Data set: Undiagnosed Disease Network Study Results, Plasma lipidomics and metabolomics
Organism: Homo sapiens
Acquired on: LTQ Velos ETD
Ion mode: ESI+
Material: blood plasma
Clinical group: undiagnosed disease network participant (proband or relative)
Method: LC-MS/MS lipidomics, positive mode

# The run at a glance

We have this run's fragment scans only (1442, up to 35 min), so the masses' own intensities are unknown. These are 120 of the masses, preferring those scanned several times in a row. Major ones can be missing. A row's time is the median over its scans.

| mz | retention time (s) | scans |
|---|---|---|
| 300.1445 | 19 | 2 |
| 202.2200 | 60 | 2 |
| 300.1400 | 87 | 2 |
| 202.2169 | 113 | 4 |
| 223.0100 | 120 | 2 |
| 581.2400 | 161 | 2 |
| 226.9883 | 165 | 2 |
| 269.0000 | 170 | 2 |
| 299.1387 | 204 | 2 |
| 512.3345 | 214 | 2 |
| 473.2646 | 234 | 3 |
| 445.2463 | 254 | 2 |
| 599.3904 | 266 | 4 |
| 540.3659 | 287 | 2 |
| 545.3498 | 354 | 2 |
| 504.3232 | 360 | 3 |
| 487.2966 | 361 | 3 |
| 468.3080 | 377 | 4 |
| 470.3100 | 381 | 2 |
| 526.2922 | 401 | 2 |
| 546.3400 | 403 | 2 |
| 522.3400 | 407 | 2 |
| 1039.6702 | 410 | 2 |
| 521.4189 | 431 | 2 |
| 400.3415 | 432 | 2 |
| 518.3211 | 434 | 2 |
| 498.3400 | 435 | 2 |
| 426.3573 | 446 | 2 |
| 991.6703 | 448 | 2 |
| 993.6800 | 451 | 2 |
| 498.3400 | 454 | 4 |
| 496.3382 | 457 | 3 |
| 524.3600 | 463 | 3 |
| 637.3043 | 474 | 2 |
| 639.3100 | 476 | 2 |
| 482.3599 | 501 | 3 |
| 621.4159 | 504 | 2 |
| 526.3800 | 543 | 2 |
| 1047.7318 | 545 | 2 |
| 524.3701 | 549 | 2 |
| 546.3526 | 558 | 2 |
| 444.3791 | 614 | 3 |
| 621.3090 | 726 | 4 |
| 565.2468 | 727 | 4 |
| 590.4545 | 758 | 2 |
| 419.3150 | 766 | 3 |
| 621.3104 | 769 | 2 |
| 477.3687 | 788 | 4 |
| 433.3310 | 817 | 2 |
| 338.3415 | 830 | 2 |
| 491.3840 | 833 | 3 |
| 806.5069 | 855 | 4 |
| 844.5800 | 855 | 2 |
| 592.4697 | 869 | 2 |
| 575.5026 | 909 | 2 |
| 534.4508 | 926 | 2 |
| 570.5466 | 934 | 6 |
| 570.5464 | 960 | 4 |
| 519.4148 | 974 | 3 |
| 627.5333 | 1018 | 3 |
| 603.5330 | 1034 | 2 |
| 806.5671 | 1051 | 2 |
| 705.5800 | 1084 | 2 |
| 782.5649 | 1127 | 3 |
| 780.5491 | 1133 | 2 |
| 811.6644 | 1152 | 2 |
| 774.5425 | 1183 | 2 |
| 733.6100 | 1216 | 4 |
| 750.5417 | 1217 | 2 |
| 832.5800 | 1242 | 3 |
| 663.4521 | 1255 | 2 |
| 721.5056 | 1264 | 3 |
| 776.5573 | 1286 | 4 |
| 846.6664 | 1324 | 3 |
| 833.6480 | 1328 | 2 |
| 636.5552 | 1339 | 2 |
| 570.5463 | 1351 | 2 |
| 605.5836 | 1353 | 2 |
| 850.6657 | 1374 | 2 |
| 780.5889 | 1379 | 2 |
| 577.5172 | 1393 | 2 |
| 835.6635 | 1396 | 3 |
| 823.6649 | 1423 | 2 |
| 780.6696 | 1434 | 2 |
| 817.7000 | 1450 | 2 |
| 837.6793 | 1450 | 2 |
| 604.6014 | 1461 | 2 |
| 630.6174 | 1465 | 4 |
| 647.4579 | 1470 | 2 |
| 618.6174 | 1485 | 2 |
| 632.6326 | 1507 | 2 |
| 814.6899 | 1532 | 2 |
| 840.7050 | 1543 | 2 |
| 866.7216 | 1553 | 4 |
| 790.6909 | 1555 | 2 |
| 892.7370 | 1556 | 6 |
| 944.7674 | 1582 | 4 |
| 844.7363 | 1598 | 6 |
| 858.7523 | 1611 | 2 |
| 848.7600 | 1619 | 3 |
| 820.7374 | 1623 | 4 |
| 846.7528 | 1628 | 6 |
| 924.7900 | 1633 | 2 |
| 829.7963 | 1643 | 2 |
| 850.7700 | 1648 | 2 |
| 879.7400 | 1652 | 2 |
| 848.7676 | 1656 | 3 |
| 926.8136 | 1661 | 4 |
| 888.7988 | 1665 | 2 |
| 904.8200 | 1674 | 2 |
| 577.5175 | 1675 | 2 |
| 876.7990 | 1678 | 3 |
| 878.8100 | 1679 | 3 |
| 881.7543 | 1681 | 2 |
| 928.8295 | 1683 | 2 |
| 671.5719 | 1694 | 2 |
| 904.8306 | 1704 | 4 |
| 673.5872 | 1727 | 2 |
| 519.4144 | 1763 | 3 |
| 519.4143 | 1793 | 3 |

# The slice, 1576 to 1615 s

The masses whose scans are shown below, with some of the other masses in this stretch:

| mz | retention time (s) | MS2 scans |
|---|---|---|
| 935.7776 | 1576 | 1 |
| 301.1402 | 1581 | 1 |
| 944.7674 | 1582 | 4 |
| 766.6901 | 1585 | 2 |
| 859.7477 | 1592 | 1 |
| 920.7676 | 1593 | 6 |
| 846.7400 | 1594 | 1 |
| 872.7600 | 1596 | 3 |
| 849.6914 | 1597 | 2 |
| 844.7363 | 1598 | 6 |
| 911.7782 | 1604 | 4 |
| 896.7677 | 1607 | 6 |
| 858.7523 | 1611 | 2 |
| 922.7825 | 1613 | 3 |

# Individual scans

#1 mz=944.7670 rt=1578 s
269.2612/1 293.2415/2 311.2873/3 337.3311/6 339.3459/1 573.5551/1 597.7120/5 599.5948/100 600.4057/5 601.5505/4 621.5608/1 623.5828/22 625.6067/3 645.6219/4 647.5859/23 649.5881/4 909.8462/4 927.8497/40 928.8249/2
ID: Best ion formula, uncertain: C61H102NO6+. A better scan would help confirm this.
Assigned peaks: 599.5948 C38H79O4+; 647.5859 C41H77NO4+•

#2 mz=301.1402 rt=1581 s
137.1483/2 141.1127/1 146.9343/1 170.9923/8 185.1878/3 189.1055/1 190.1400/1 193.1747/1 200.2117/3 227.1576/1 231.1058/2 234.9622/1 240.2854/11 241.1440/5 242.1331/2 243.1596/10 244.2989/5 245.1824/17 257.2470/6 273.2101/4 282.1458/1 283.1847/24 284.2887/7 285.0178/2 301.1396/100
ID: Best ion formula, uncertain: C16H22NaO4+. A better scan would help confirm this.

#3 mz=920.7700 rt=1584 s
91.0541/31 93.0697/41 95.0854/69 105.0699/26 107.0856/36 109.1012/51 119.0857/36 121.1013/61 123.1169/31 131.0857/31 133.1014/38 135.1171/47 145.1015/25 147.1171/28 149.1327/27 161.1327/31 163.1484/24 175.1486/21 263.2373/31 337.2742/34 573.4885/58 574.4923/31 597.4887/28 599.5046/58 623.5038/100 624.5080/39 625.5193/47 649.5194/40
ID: triacylglycerol; TG 56:8; C59H98O6; [M+NH4]+.
Assigned peaks: 91.0541 C7H7+; 93.0697 C7H9+; 95.0854 C7H11+; 105.0699 C8H9+; 107.0856 C8H11+; 109.1012 C8H13+; 119.0857 C9H11+; 121.1013 C9H13+; 123.1169 C9H15+; 131.0857 C10H11+; 133.1014 C10H13+; 135.1171 C10H15+; 145.1015 C11H13+; 147.1171 C11H15+; 149.1327 C11H17+; 161.1327 C12H17+; 163.1484 C12H19+; 175.1486 C13H19+; 263.2373 C18H31O+; 337.2742 C21H37O3+; 573.4885 C37H65O4+; 597.4887 C39H65O4+; 599.5046 C39H67O4+; 623.5038 C41H67O4+; 625.5193 C41H69O4+; 649.5194 C43H69O4+

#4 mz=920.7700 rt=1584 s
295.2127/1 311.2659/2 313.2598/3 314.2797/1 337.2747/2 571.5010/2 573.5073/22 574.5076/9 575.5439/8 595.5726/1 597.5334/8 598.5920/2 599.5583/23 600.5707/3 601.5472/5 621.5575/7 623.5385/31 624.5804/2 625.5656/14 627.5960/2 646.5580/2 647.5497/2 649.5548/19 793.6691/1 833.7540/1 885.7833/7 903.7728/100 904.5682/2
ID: Best ion formula, uncertain: C59H102NO6+. Likely class: Glycerolipids.
Assigned peaks: 573.5073 C34H69O6+; 574.5076 C33H68NO6+; 623.5385 C42H71O3+; 649.5548 C44H73O3+; 903.7728 C59H101NO5+•

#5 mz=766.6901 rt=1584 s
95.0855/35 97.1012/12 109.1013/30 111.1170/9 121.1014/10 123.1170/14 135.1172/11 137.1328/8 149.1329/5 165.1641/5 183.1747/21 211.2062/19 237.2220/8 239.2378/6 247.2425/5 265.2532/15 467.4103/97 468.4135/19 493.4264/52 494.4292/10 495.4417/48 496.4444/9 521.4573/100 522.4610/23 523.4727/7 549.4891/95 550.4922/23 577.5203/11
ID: Level 3: TG 44:1 | C47H88O6 | [M+NH4]+.
Assigned peaks: 95.0855 C7H11+; 97.1012 C7H13+; 109.1013 C8H13+; 111.1170 C8H15+; 121.1014 C9H13+; 123.1170 C9H15+; 135.1172 C10H15+; 137.1328 C10H17+; 149.1329 C11H17+; 165.1641 C12H21+; 183.1747 C12H23O+; 211.2062 C14H27O+; 237.2220 C16H29O+; 239.2378 C16H31O+; 247.2425 C18H31+; 265.2532 C18H33O+; 467.4103 C29H55O4+; 493.4264 C31H57O4+; 495.4417 C31H59O4+; 521.4573 C33H61O4+; 523.4727 C33H63O4+; 549.4891 C35H65O4+; 577.5203 C37H69O4+

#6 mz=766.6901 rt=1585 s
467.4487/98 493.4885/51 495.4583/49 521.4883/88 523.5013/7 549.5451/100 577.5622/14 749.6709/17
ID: Best ion formula, uncertain: C47H92NO6+. A better scan would help confirm this.

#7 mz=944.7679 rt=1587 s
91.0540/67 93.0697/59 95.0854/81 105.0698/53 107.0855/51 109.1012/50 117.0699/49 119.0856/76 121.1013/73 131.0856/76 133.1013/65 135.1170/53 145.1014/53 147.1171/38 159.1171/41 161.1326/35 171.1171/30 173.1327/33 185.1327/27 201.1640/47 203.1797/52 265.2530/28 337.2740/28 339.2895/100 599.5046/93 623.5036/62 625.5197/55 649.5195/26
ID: [M+NH4]+ of TG 58:10, C61H98O6 (rule-based lipid annotation).
Assigned peaks: 91.0540 C7H7+; 93.0697 C7H9+; 95.0854 C7H11+; 105.0698 C8H9+; 107.0855 C8H11+; 109.1012 C8H13+; 117.0699 C9H9+; 119.0856 C9H11+; 121.1013 C9H13+; 131.0856 C10H11+; 133.1013 C10H13+; 135.1170 C10H15+; 145.1014 C11H13+; 147.1171 C11H15+; 159.1171 C12H15+; 161.1326 C12H17+; 171.1171 C13H15+; 173.1327 C13H17+; 185.1327 C14H17+; 201.1640 C15H21+; 203.1797 C15H23+; 265.2530 C18H33O+; 337.2740 C21H37O3+; 339.2895 C21H39O3+; 599.5046 C39H67O4+; 623.5036 C41H67O4+; 625.5197 C41H69O4+; 649.5195 C43H69O4+

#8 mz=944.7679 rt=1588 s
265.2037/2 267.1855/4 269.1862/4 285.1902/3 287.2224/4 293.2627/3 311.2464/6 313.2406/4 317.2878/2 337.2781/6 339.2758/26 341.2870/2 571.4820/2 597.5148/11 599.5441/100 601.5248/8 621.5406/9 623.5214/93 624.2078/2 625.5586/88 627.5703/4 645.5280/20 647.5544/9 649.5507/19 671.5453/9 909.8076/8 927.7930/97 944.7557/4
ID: Best ion formula, uncertain: C61H102NO6+.
Assigned peaks: 597.5148 C39H67NO3+•; 599.5441 C43H69N+•; 621.5406 C46H69+; 623.5214 C45H67O+; 627.5703 C42H75O3+; 645.5280 C44H69O3+

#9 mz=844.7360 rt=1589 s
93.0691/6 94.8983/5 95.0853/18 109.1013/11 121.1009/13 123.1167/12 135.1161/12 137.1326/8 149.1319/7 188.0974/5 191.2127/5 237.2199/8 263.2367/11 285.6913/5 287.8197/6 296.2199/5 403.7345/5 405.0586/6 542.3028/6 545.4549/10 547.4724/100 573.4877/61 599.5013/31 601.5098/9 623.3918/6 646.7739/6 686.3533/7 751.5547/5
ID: Level 3: TG 50:4 | C53H94O6 | [M+NH4]+.
Assigned peaks: 93.0691 C7H9+; 95.0853 C7H11+; 109.1013 C8H13+; 121.1009 C9H13+; 123.1167 C9H15+; 135.1161 C10H15+; 137.1326 C10H17+; 149.1319 C11H17+; 263.2367 C18H31O+; 545.4549 C35H61O4+; 547.4724 C35H63O4+; 573.4877 C37H65O4+; 599.5013 C39H67O4+

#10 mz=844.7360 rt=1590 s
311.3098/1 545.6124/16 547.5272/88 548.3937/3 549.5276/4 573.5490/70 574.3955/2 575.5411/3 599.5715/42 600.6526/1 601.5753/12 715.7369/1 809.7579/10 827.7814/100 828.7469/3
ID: The ion is C53H98NO6+. A better scan would help confirm this.

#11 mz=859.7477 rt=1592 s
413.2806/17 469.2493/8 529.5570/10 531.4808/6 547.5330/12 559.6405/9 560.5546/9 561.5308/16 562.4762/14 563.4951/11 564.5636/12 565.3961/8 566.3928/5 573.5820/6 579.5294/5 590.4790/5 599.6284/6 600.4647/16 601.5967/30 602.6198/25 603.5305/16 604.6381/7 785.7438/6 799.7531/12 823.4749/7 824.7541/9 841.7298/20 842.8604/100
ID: Best ion formula, uncertain: C53H99N2O6+. This ion alone may not settle the call.

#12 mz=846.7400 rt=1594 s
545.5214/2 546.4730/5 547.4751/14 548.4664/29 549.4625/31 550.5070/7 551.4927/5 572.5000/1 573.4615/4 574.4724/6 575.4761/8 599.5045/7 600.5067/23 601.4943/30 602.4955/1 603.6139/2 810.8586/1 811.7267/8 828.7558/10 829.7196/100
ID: Best ion formula, uncertain: C53H98NO6+. What was isolated is the M+2 isotope of that ion.

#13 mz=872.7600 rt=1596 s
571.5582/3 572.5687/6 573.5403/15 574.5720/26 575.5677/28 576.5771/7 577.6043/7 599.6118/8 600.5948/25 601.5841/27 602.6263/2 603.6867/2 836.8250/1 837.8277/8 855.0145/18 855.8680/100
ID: Best ion formula, uncertain: C55H100NO6+. What was isolated is the M+2 isotope of that ion.

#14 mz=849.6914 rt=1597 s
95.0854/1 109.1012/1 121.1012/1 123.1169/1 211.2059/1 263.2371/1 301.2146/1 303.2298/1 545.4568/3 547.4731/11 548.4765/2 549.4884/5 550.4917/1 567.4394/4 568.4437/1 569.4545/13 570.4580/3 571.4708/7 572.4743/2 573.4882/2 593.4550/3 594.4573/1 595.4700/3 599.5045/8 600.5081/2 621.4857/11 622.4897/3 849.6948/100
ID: Appears at about the same time as scan 9, and the two masses fit one molecule, C53H94O6, as [M+NH4]+ there and [M+Na]+ here. So this ion is probably C53H94NaO6+.
Assigned peaks: 95.0854 C7H11+; 109.1012 C8H13+; 121.1012 C9H13+; 123.1169 C9H15+; 211.2059 C14H27O+; 263.2371 C18H31O+; 301.2146 C18H30NaO2+; 303.2298 C18H32NaO2+; 547.4731 C35H63O4+; 593.4550 C37H62NaO4+; 621.4857 C39H66NaO4+; 849.6948 C53H94NaO6+ precursor

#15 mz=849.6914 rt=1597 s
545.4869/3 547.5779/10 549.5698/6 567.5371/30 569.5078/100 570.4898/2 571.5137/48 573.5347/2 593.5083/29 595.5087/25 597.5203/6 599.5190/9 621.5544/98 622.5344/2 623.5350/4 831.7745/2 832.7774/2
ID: Appears at about the same time as scan 9, and the two masses fit one molecule, C53H94O6, as [M+NH4]+ there and [M+Na]+ here. So this ion is probably C53H94NaO6+.

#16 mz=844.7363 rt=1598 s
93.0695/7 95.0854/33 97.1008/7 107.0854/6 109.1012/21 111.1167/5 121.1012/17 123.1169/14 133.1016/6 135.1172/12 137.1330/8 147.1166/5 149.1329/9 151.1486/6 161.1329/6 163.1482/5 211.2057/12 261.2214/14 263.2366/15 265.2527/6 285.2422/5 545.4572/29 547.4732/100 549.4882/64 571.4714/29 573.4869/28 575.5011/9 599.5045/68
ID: triacylglycerol; TG 50:4; C53H94O6; [M+NH4]+.
Assigned peaks: 93.0695 C7H9+; 95.0854 C7H11+; 97.1008 C7H13+; 107.0854 C8H11+; 109.1012 C8H13+; 111.1167 C8H15+; 121.1012 C9H13+; 123.1169 C9H15+; 133.1016 C10H13+; 135.1172 C10H15+; 137.1330 C10H17+; 147.1166 C11H15+; 149.1329 C11H17+; 151.1486 C11H19+; 161.1329 C12H17+; 163.1482 C12H19+; 211.2057 C14H27O+; 261.2214 C18H29O+; 263.2366 C18H31O+; 265.2527 C18H33O+; 285.2422 C17H33O3+; 545.4572 C35H61O4+; 547.4732 C35H63O4+; 549.4882 C35H65O4+; 571.4714 C37H63O4+; 573.4869 C37H65O4+; 575.5011 C37H67O4+; 599.5045 C39H67O4+

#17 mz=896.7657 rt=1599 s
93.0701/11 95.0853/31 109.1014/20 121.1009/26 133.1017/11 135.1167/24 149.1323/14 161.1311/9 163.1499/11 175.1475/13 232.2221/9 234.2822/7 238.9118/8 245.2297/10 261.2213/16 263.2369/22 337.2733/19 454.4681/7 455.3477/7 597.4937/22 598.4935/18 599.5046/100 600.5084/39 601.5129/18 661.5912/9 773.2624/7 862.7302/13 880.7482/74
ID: The ion is C57H102NO6+.
Assigned peaks: 93.0701 C7H9+; 95.0853 C7H11+; 109.1014 C8H13+; 121.1009 C9H13+; 133.1017 C10H13+; 135.1167 C10H15+; 149.1323 C11H17+; 175.1475 C13H19+; 261.2213 C18H29O+; 263.2369 C18H31O+; 337.2733 C21H37O3+; 598.4935 C39H66O4+•; 599.5046 C39H67O4+; 661.5912 C46H77O2+; 862.7302 C56H96NO5+; 880.7482 C57H100O6+•

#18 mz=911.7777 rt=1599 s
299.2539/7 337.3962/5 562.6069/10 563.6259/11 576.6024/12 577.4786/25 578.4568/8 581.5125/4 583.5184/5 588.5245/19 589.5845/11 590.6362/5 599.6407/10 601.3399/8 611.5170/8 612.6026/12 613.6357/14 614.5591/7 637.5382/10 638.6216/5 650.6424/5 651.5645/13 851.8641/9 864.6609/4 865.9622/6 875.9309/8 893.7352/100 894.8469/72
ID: Best ion formula, uncertain: C57H103N2O6+. This ion alone may not settle the call.

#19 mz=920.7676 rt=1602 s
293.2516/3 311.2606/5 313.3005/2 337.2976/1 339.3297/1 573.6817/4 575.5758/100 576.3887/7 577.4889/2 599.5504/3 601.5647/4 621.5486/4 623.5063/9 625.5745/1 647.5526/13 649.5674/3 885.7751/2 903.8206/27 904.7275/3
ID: Best ion formula, uncertain: C59H102NO6+.
Assigned peaks: 575.5758 C39H75O2+; 623.5063 C41H67O4+

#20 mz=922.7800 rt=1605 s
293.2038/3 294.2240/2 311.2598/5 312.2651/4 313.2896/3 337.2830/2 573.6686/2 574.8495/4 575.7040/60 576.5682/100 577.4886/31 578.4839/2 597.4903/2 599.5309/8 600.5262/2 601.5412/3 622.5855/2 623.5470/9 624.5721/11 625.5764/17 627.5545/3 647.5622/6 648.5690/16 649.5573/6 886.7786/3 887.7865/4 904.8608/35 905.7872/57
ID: The ion is C59H104NO6+. A better scan would help confirm this.

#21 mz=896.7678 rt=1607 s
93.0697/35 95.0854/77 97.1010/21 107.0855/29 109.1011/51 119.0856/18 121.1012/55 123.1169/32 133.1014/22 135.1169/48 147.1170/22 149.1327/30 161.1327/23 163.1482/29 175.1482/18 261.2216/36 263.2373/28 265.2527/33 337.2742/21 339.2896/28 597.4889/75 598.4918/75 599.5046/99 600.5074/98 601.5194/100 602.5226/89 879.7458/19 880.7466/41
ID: [M+NH4]+ of TG 54:6, C57H98O6 (rule-based lipid annotation).
Assigned peaks: 93.0697 C7H9+; 95.0854 C7H11+; 97.1010 C7H13+; 107.0855 C8H11+; 109.1011 C8H13+; 119.0856 C9H11+; 121.1012 C9H13+; 123.1169 C9H15+; 133.1014 C10H13+; 135.1169 C10H15+; 147.1170 C11H15+; 149.1327 C11H17+; 161.1327 C12H17+; 163.1482 C12H19+; 175.1482 C13H19+; 261.2216 C18H29O+; 263.2373 C18H31O+; 265.2527 C18H33O+; 337.2742 C21H37O3+; 339.2896 C21H39O3+; 597.4889 C39H65O4+; 599.5046 C39H67O4+; 601.5194 C39H69O4+; 879.7458 C57H99O6+

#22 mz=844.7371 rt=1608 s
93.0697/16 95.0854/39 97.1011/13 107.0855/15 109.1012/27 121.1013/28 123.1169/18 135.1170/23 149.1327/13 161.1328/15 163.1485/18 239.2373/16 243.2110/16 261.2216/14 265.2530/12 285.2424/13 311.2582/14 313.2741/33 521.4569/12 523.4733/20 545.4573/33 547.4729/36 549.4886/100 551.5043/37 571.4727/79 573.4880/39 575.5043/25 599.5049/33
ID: triacylglycerol; TG 50:4; C53H94O6; [M+NH4]+. Only the total of carbons and double bonds is known.
Assigned peaks: 93.0697 C7H9+; 95.0854 C7H11+; 97.1011 C7H13+; 107.0855 C8H11+; 109.1012 C8H13+; 121.1013 C9H13+; 123.1169 C9H15+; 135.1170 C10H15+; 149.1327 C11H17+; 161.1328 C12H17+; 163.1485 C12H19+; 239.2373 C16H31O+; 243.2110 C18H27+; 261.2216 C18H29O+; 265.2530 C18H33O+; 285.2424 C17H33O3+; 311.2582 C19H35O3+; 313.2741 C19H37O3+; 521.4569 C33H61O4+; 523.4733 C33H63O4+; 545.4573 C35H61O4+; 547.4729 C35H63O4+; 549.4886 C35H65O4+; 551.5043 C35H67O4+; 571.4727 C37H63O4+; 573.4880 C37H65O4+; 575.5043 C37H67O4+; 599.5049 C39H67O4+

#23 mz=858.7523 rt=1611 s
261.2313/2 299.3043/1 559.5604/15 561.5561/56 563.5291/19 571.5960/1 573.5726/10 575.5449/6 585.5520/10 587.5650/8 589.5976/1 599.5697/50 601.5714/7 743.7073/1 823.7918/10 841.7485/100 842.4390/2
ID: Best ion formula, uncertain: C54H100NO6+.

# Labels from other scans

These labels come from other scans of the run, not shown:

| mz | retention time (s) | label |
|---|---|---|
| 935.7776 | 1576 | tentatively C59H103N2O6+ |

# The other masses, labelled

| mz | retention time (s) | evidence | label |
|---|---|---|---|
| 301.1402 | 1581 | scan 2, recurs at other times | tentatively C16H22NaO4+ (perhaps background, or a peak's tail) |
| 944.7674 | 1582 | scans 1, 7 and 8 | TG 58:10, C61H98O6 [M+NH4]+ |
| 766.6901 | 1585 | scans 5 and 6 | TG 44:1, C47H88O6 [M+NH4]+ |
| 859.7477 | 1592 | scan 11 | tentatively C53H99N2O6+ |
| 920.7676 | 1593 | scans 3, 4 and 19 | TG 56:8, C59H98O6 [M+NH4]+ |
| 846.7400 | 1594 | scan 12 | perhaps an isotope peak of C53H98NO6+ |
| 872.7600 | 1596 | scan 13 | perhaps an isotope peak of C55H100NO6+ |
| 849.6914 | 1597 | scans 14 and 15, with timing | probably [M+Na]+ of the molecule that gives 844.7363 (TG 50:4) |
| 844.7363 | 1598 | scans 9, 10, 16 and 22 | TG 50:4, C53H94O6 [M+NH4]+ |
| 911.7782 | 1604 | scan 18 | tentatively C57H103N2O6+ |
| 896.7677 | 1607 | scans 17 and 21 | TG 54:6, C57H98O6 [M+NH4]+ |
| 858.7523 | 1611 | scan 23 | tentatively C54H100NO6+ |
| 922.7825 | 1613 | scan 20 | probably C59H104NO6+ |

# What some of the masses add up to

- At 1598 s, 2 masses probably come from one molecule, TG 50:4 (C53H94O6): 844.7363 [M+NH4]+ and 849.6914 [M+Na]+.